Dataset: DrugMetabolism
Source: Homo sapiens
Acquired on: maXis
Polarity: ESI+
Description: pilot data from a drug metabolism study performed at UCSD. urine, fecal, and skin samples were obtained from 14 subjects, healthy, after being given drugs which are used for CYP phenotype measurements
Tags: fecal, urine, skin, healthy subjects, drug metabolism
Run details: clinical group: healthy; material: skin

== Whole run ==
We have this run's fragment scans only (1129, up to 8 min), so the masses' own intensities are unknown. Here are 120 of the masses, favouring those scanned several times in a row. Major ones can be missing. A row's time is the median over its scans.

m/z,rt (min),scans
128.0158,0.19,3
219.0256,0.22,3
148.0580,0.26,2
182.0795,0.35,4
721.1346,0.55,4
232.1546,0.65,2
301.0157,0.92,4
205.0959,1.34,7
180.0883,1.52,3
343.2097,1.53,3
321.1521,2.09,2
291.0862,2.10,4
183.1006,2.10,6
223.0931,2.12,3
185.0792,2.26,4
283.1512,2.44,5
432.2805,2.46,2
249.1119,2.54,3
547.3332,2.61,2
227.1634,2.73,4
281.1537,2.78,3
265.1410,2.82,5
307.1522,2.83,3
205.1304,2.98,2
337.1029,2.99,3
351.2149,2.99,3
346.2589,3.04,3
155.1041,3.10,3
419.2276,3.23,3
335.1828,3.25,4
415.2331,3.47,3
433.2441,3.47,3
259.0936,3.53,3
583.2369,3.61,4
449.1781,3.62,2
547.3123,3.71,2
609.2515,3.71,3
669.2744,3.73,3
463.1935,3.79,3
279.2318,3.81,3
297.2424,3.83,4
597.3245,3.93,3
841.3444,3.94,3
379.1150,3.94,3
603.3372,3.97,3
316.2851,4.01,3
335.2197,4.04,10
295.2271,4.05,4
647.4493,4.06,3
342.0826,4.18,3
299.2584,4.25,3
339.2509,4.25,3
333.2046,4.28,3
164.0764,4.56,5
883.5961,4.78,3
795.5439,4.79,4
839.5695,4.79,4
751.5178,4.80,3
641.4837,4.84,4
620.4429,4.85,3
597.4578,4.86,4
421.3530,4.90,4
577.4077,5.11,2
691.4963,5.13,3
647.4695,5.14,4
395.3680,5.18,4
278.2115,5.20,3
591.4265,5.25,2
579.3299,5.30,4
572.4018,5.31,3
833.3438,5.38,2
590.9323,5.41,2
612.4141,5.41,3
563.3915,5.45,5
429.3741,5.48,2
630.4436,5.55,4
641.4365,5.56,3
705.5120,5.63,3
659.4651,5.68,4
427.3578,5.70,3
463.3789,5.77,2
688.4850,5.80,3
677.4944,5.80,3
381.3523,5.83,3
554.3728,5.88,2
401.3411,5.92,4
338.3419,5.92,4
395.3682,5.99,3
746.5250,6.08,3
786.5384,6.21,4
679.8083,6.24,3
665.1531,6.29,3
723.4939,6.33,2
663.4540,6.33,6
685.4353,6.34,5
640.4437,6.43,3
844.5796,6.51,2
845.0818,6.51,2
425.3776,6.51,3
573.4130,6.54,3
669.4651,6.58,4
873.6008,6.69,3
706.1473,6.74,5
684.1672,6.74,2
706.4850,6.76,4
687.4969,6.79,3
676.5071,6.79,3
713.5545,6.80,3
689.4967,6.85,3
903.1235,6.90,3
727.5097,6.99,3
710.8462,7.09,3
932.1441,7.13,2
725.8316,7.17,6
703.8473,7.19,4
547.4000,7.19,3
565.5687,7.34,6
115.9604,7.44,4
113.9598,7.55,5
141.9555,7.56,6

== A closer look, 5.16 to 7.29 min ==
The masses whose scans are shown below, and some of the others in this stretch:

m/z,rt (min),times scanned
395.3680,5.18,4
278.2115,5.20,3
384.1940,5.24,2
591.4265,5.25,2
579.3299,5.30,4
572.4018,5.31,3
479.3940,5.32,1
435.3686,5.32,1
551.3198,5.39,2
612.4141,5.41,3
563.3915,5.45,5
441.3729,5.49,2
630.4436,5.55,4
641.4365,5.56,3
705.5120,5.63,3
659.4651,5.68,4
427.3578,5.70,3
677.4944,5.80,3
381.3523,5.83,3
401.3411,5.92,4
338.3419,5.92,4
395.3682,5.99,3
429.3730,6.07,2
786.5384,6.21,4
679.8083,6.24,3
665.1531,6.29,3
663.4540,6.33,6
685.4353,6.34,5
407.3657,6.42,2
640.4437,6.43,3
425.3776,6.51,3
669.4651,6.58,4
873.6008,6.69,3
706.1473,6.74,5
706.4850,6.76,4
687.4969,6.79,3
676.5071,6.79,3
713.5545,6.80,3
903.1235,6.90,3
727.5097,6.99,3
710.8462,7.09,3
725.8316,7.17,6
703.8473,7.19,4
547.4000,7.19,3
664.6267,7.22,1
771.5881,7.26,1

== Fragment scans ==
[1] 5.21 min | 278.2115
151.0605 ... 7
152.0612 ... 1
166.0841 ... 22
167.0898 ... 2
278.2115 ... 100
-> [M+H]+ of C17H27NO2: 2-Ethylhexyl 4-(dimethylamino)benzoate, CCCCC(CC)COC(=O)c1ccc(N(C)C)cc1. Estimated probability 0.96. Class: Benzene and substituted derivatives.
Annotated peaks:
  278.2115 = C17H28NO2+ precursor
  166.0841 = C9H12NO2+ (piece *OC(=O)c1ccc(N(C)C)cc1)
Chance of each structure for C17H27NO2 [M+H]+:
  2-Ethylhexyl 4-(dimethylamino)benzoate, CCCCC(CC)COC(=O)c1ccc(N(C)C)cc1: 96%
  other: 4%

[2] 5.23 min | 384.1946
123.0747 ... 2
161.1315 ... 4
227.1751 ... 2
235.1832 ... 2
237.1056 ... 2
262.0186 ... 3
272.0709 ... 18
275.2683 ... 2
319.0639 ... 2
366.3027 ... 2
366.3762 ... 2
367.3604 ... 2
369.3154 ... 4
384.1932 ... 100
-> Tentative composition C24H27NNaO2+. A better scan would help confirm this.

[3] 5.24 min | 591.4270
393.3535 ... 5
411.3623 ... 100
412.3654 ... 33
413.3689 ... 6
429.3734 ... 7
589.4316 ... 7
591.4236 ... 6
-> C35H59O7+; most likely C35H58O7 as [M+H]+. No structure assigned. Estimated probability 0.95.
Annotated peaks:
  591.4236 = C35H59O7+ precursor
  429.3734 = C29H49O2+
  411.3623 = C29H47O+
  393.3535 = C29H45+
Chance of each structure for C35H58O7 [M+H]+:
  CCC(CCC(C)C1CCC2C3C(=O)C=C4CC(OC5OC(CO)C(O)C(O)C5O)CCC4(C)C3CCC12C)C(C)C: 47%
  other: 53%

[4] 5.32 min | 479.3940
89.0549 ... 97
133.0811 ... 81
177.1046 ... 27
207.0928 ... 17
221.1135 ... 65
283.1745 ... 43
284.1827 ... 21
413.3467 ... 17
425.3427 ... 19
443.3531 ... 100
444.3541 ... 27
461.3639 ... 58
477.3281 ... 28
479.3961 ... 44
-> Tentative composition C26H55O7+. A better scan would help confirm this. Much of the strong signal is not assigned to this ion.

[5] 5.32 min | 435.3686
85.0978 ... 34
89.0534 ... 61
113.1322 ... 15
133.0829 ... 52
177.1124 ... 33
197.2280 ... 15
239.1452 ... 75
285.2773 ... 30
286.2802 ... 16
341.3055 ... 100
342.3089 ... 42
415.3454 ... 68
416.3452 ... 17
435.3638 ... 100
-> [M+H]+ of C24H50O6; a weak lead is CCCCCCCCCCCCCCOCCOCCOCCOCCOCCO or something close to it.

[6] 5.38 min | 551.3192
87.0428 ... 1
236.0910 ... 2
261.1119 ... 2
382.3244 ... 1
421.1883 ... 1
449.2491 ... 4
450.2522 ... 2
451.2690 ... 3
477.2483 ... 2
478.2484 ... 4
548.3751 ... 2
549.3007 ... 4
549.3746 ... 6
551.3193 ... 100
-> By mass alone: 87.0428 C4H7O2+.

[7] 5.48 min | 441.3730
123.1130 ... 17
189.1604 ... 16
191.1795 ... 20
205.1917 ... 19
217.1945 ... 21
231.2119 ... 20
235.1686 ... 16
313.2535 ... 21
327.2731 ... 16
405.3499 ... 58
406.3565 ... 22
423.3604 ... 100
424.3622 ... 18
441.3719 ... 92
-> C30H49O2+; most likely C30H48O2 as [M+H]+. No structure assigned. Estimated probability 0.95.
Annotated peaks:
  441.3719 = C30H49O2+ precursor
  423.3604 = C30H47O+ (H2O lost)
  405.3499 = C30H45+ (2 H2O lost)
  313.2535 = C22H33O+
  235.1686 = C15H23O2+
  231.2119 = C17H27+
  217.1945 = C16H25+
  191.1795 = C14H23+

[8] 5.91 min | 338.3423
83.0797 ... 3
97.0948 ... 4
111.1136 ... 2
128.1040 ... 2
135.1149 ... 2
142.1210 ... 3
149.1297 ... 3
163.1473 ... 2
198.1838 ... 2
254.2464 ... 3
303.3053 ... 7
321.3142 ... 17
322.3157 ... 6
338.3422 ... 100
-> Lipid FA 22:1 amide (C22H43NO, [M+H]+); chains and positions are not fixed. Estimated probability 0.93.
Annotated peaks:
  338.3422 = C22H44NO+ precursor
  321.3142 = C22H41O+ (NH3 lost)
  303.3053 = C22H39+ (H2O + NH3 lost)
  254.2464 = C16H32NO+ (C6H12 lost)
  198.1838 = C12H24NO+
  163.1473 = C12H19+
  142.1210 = C8H16NO+
  135.1149 = C10H15+

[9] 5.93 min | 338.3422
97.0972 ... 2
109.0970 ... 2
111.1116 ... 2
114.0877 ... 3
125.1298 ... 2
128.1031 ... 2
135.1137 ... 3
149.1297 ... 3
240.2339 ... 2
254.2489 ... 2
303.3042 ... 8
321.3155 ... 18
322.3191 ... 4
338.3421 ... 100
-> Lipid FA 22:1 amide (C22H43NO, [M+H]+); chains and positions are not fixed. Estimated probability 0.94.
Annotated peaks:
  338.3421 = C22H44NO+ precursor
  321.3155 = C22H41O+ (NH3 lost)
  303.3042 = C22H39+ (H2O + NH3 lost)
  254.2489 = C16H32NO+ (C6H12 lost)

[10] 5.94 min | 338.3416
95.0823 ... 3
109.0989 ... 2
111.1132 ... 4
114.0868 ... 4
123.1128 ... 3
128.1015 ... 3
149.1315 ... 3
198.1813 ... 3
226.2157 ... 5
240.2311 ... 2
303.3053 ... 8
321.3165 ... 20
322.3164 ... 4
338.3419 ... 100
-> Lipid FA 22:1 amide (C22H43NO, [M+H]+); chains and positions are not fixed. Estimated probability 0.92.
Annotated peaks:
  338.3419 = C22H44NO+ precursor
  321.3165 = C22H41O+ (NH3 lost)
  303.3053 = C22H39+ (H2O + NH3 lost)
  240.2311 = C15H30NO+ (C7H14 lost)
  226.2157 = C14H28NO+
  149.1315 = C11H17+

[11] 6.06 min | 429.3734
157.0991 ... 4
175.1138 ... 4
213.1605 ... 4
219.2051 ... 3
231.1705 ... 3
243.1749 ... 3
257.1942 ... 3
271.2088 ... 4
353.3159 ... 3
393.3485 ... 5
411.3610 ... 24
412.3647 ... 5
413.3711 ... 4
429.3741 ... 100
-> The ion is C29H49O2+. Estimated probability 0.92.
Annotated peaks:
  411.3610 = C29H47O+ (H2O lost)
  393.3485 = C29H45+ (2 H2O lost)
  353.3159 = C26H41+ (C3H8O2 lost)
  243.1749 = C17H23O+
  213.1605 = C16H21+
  157.0991 = C12H13+

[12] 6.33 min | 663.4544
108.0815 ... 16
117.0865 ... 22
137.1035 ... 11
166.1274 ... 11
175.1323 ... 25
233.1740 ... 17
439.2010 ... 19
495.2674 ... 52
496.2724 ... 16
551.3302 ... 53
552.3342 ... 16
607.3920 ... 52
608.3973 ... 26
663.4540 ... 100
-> Formula C42H63O4P, ion [M+H]+. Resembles Tris(2,4-di-tert-butylphenyl)phosphate (CC(C)(C)c1ccc(OP(=O)(Oc2ccc(C(C)(C)C)cc2C(C)(C)C)Oc2ccc(C(C)(C)C)cc2C(C)(C)C)c(C(C)(C)C)c1) but not peak for peak; possibly an isomer.
Annotated peaks:
  663.4540 = C42H64O4P+ precursor
  607.3920 = C38H56O4P+ (C4H8 lost)
  551.3302 = C34H48O4P+
  495.2674 = C30H40O4P+
  439.2010 = C26H32O4P+

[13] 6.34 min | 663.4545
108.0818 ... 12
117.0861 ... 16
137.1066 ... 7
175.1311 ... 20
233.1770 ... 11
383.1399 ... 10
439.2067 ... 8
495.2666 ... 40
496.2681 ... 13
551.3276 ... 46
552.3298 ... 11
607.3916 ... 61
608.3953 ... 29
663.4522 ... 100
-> Formula C42H63O4P, ion [M+H]+. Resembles Tris(2,4-di-tert-butylphenyl)phosphate (CC(C)(C)c1ccc(OP(=O)(Oc2ccc(C(C)(C)C)cc2C(C)(C)C)Oc2ccc(C(C)(C)C)cc2C(C)(C)C)c(C(C)(C)C)c1) but not peak for peak; possibly an isomer.
Annotated peaks:
  607.3916 = C38H56O4P+ (C4H8 lost)
  551.3276 = C34H48O4P+
  495.2666 = C30H40O4P+
  383.1399 = C22H24O4P+

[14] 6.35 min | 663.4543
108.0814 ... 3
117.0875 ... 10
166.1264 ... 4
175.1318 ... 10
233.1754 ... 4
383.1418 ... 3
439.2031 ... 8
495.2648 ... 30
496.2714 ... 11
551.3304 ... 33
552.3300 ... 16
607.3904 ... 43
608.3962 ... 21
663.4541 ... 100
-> [M+H]+ of Tris(2,4-di-tert-butylphenyl)phosphate (C42H63O4P); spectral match. CC(C)(C)c1ccc(OP(=O)(Oc2ccc(C(C)(C)C)cc2C(C)(C)C)Oc2ccc(C(C)(C)C)cc2C(C)(C)C)c(C(C)(C)C)c1. Belongs to Organic acids and derivatives / Organic phosphoric acids and derivatives.
Annotated peaks:
  663.4541 = C42H64O4P+ precursor
  607.3904 = C38H56O4P+ (C4H8 lost)
  551.3304 = C34H48O4P+
  495.2648 = C30H40O4P+
  439.2031 = C26H32O4P+
  383.1418 = C22H24O4P+

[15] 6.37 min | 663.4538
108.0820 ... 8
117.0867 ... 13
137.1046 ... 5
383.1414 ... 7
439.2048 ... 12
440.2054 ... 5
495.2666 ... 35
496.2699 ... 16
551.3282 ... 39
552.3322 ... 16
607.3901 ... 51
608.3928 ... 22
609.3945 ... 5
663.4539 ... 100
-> Level 2: Tris(2,4-di-tert-butylphenyl)phosphate | C42H63O4P | [M+H]+ | CC(C)(C)c1ccc(OP(=O)(Oc2ccc(C(C)(C)C)cc2C(C)(C)C)Oc2ccc(C(C)(C)C)cc2C(C)(C)C)c(C(C)(C)C)c1 Stereochemistry is not determined.
Annotated peaks:
  663.4539 = C42H64O4P+ precursor
  607.3901 = C38H56O4P+ (C4H8 lost)
  551.3282 = C34H48O4P+
  495.2666 = C30H40O4P+
  439.2048 = C26H32O4P+
  383.1414 = C22H24O4P+

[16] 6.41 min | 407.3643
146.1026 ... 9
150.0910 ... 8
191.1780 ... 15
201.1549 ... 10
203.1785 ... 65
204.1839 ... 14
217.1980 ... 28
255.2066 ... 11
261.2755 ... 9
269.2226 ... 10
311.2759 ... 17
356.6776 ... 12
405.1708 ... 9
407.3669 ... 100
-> The ion is C30H47+. A better scan would help confirm this.

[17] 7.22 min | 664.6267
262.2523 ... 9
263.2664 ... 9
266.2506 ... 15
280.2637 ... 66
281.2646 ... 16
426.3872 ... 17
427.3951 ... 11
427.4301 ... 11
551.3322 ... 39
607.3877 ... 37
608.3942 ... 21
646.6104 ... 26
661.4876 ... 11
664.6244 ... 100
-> Tentative composition C42H82NO4+.

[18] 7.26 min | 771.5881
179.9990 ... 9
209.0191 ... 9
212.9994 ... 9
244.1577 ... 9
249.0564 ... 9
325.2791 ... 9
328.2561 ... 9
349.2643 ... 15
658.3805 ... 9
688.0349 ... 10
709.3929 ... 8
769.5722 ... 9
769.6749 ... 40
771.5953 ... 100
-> Tentative composition C44H84O8P+. This ion alone may not settle the call.

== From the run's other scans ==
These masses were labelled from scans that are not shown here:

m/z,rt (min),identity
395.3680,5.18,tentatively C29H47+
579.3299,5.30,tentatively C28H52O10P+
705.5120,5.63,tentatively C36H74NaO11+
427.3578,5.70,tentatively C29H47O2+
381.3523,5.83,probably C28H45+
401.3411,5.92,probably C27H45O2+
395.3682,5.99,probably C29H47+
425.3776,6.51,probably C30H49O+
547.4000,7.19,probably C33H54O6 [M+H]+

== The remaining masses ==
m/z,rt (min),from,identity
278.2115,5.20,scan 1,"2-Ethylhexyl 4-(dimethylamino)benzoate, C17H27NO2 [M+H]+"
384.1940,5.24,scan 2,tentatively C24H27NNaO2+
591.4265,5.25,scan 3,probably C35H58O7 [M+H]+
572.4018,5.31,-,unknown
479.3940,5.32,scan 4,"tentatively C26H55O7+ (the spectrum may be mixed), in a PEG-type series, so probably a contaminant"
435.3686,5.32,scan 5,"tentatively CCCCCCCCCCCCCCOCCOCCOCCOCCOCCO or an isomer, C24H50O6 [M+H]+, usually a lab contaminant"
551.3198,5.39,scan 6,unknown
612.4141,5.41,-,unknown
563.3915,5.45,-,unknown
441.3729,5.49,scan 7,probably C30H48O2 [M+H]+
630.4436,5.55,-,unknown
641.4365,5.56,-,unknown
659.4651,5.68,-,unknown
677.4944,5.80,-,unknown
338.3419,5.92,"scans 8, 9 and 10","FA 22:1 amide, C22H43NO [M+H]+, usually a lab contaminant"
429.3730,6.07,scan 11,C29H49O2+
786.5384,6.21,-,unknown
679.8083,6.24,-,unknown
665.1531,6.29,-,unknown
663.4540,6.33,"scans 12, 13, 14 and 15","putatively Tris(2,4-di-tert-butylphenyl)phosphate, C42H63O4P [M+H]+, usually a lab contaminant"
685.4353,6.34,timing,"probably [M+Na]+ of the molecule that gives 663.4540 (putatively Tris(2,4-di-tert-butylphenyl)phosphate), usually a lab contaminant"
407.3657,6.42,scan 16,probably C30H47+
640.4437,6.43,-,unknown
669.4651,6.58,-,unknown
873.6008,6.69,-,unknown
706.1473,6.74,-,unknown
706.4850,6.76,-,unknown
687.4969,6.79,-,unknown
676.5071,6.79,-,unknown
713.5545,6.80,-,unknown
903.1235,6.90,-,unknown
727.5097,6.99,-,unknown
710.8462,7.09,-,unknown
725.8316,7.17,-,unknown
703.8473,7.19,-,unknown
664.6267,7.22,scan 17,tentatively C42H82NO4+
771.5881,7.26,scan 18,tentatively C44H84O8P+

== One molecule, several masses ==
- At 6.33 min, 2 masses probably come from one molecule, putatively Tris(2,4-di-tert-butylphenyl)phosphate (C42H63O4P), usually a lab contaminant: 663.4540 [M+H]+ and 685.4353 [M+Na]+.